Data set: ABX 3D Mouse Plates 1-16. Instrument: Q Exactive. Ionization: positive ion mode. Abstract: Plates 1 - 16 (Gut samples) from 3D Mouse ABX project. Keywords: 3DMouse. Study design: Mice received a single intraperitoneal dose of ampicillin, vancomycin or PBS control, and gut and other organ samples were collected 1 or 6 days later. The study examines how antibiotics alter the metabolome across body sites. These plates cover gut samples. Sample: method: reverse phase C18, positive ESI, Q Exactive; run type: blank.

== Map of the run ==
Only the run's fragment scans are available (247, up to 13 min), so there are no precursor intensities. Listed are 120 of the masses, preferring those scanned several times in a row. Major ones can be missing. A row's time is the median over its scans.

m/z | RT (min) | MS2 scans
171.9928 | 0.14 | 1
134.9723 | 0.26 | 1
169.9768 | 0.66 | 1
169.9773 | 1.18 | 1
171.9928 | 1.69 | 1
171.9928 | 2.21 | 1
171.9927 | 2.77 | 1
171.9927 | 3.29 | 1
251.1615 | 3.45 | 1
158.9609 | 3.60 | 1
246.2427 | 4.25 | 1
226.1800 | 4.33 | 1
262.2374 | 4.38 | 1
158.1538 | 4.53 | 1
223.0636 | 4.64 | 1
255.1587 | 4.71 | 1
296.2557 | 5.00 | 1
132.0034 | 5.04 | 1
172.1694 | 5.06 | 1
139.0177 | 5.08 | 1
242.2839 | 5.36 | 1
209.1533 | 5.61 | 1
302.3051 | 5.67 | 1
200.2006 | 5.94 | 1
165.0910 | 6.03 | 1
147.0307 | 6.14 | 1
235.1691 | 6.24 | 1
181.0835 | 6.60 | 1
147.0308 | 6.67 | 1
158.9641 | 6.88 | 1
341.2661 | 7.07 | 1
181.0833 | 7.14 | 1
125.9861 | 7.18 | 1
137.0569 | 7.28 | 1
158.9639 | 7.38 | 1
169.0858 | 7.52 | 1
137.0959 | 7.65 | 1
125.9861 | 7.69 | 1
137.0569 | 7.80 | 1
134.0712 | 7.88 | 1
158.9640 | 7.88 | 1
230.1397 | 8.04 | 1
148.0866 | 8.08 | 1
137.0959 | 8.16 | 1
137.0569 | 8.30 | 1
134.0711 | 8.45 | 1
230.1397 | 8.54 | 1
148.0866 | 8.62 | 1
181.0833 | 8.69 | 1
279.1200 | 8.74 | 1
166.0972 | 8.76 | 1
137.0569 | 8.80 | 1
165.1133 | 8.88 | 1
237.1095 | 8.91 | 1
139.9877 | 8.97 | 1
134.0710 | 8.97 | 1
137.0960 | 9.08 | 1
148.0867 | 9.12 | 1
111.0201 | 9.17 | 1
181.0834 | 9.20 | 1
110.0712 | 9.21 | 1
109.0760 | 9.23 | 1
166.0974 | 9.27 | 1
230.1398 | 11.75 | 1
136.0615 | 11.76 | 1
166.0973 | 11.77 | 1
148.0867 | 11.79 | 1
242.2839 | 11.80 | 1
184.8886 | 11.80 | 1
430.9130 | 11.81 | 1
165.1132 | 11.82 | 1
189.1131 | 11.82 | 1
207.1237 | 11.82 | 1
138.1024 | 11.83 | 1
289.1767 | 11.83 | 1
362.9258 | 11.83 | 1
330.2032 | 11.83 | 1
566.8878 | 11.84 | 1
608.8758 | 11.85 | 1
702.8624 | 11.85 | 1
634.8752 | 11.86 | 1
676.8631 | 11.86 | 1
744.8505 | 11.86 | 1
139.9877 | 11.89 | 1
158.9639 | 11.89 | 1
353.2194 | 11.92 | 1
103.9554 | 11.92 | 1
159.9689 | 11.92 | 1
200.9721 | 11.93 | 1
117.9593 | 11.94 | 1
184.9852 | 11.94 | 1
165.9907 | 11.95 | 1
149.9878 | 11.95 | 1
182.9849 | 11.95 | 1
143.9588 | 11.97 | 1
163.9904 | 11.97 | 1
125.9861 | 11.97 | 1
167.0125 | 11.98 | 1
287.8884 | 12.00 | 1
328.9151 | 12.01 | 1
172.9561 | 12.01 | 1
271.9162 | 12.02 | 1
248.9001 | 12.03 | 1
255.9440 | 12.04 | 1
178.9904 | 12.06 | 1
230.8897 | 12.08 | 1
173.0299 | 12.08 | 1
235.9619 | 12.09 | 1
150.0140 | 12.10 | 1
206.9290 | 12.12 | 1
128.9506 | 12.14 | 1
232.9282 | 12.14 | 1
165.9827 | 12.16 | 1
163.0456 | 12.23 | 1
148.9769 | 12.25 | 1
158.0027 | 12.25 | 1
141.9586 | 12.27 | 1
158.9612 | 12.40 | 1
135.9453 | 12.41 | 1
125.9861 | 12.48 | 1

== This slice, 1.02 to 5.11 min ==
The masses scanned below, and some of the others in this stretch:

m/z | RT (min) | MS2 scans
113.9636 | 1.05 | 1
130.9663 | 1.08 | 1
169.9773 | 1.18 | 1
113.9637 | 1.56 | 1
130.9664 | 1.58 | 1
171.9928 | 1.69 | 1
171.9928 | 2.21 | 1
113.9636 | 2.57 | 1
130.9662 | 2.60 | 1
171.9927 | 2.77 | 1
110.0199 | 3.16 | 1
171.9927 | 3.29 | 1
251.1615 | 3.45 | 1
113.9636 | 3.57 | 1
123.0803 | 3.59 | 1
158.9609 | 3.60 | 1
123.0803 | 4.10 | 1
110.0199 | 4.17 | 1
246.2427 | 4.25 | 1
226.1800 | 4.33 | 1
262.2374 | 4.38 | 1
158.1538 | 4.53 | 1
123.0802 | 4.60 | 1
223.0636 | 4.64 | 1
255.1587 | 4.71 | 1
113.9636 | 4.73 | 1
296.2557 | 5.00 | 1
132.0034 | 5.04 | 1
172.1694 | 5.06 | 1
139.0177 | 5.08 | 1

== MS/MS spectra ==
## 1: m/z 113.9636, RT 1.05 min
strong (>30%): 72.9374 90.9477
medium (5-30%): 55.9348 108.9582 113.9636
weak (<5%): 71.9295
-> Likely iron adduct ion: FeC2H4NO+.

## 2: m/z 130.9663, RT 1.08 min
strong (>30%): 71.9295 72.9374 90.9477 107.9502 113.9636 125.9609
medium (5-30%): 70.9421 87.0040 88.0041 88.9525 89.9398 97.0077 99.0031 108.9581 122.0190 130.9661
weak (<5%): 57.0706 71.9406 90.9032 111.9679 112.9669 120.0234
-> Reads as inorganic or metal-containing ion.

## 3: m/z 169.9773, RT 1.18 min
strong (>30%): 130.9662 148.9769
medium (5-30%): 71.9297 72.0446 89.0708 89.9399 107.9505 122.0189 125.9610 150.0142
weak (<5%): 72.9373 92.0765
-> Reads as inorganic or metal-containing ion.

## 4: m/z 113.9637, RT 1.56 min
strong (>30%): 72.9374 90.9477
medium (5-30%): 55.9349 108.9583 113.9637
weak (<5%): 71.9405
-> Likely iron adduct ion: FeC2H4NO+.

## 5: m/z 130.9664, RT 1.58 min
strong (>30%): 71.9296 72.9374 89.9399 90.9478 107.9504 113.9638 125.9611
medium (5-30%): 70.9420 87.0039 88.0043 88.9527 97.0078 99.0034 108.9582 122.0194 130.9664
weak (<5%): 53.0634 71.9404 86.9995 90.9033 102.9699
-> Reads as inorganic or metal-containing ion.

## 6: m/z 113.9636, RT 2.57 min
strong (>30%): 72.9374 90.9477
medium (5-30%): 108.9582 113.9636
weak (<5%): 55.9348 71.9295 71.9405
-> Likely iron adduct ion: FeC2H4NO+.

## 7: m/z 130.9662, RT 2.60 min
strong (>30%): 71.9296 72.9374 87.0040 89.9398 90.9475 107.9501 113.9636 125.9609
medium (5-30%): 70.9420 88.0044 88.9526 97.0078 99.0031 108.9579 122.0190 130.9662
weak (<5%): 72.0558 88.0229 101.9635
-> Likely iron adduct ion: FeC2H5NO2+.

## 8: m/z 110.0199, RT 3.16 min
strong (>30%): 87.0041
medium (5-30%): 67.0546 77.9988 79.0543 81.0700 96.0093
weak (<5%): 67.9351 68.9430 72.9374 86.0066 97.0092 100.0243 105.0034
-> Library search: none. Formula: undetermined.

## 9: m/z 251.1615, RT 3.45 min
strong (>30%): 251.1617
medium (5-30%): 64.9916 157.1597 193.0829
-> Tentative composition C13H24NaO3+.
Peaks:
157.1597 C10H21O+ loss of C3H3NaO2
193.0829 C9H14NaO3+ loss of C4H10
251.1617 C13H24NaO3+ precursor
Ranked candidates for C13H24O3 [M+Na]+:
menthyl lactate, CC1CCC(C(C)C)C(OC(=O)C(C)O)C1: 35%
other: 65%

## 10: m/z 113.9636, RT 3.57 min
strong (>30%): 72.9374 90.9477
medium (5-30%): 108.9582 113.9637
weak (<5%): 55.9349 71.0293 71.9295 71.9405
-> Likely iron adduct ion: FeC2H4NO+.

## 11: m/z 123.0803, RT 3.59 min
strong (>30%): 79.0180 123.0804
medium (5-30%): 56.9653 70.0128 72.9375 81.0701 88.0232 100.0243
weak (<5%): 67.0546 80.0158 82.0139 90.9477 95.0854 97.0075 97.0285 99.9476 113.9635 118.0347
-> Ion C8H11O+, likely [M+H]+ of C8H10O; structure open.

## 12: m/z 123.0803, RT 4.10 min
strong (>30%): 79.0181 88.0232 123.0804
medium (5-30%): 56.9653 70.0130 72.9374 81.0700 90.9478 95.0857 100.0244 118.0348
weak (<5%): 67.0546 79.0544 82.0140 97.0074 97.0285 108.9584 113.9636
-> Ion C8H11O+, likely [M+H]+ of C8H10O; structure open.

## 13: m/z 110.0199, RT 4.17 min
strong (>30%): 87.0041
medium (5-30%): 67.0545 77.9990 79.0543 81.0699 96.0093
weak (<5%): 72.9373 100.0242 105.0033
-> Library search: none. Formula: undetermined.

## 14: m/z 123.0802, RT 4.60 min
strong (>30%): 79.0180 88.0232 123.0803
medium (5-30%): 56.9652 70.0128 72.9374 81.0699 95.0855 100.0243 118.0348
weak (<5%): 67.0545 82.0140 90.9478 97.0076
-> Ion C8H11O+, likely [M+H]+ of C8H10O; structure open.

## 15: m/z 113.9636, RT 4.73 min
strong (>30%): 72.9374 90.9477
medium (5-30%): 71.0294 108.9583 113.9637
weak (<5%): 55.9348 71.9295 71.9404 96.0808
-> Likely iron adduct ion: FeC2H4NO+.

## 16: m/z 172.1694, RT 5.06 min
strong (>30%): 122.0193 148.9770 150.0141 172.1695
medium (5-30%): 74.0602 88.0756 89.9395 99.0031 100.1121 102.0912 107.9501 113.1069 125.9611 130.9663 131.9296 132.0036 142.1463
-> Ion C10H22NO+, likely [M+H]+ of C10H21NO; structure open. Much of the strong signal is not assigned to this ion.

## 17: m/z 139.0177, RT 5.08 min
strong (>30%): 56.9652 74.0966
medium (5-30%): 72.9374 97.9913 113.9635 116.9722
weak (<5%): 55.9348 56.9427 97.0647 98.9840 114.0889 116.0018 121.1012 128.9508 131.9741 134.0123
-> Reads as inorganic or metal-containing ion.

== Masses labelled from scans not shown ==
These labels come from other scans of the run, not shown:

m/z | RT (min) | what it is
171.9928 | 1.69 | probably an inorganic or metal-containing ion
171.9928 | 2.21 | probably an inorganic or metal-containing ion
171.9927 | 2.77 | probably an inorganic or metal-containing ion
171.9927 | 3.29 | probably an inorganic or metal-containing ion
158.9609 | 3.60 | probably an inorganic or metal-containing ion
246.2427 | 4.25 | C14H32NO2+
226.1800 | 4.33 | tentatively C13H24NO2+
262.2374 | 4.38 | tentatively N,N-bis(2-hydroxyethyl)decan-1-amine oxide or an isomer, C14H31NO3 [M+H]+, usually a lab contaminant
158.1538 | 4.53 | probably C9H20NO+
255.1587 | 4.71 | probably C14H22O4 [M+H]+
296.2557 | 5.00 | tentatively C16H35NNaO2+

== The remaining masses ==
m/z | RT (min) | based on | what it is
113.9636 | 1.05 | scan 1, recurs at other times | probably an iron adduct ion (perhaps background, or a peak's tail)
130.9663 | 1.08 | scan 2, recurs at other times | probably an inorganic or metal-containing ion (perhaps background, or a peak's tail)
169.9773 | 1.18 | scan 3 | probably an inorganic or metal-containing ion
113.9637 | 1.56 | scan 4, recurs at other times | probably an iron adduct ion (perhaps background, or a peak's tail)
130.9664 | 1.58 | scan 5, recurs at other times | probably an inorganic or metal-containing ion (perhaps background, or a peak's tail)
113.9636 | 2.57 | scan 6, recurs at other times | probably an iron adduct ion (perhaps background, or a peak's tail)
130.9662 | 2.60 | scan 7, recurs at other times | probably an iron adduct ion (perhaps background, or a peak's tail)
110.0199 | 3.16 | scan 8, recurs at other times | unknown (perhaps background, or a peak's tail)
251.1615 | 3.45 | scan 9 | tentatively C13H24NaO3+
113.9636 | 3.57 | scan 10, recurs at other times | probably an iron adduct ion (perhaps background, or a peak's tail)
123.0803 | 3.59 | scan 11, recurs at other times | probably C8H10O [M+H]+ (perhaps background, or a peak's tail)
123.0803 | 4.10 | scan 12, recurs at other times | probably C8H10O [M+H]+ (perhaps background, or a peak's tail)
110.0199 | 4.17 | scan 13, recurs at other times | unknown (perhaps background, or a peak's tail)
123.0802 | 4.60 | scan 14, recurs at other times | probably C8H10O [M+H]+ (perhaps background, or a peak's tail)
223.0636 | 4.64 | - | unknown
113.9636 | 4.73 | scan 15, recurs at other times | probably an iron adduct ion (perhaps background, or a peak's tail)
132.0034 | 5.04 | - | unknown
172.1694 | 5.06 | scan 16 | probably C10H21NO [M+H]+ (the spectrum may be mixed)
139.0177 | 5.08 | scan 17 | probably an inorganic or metal-containing ion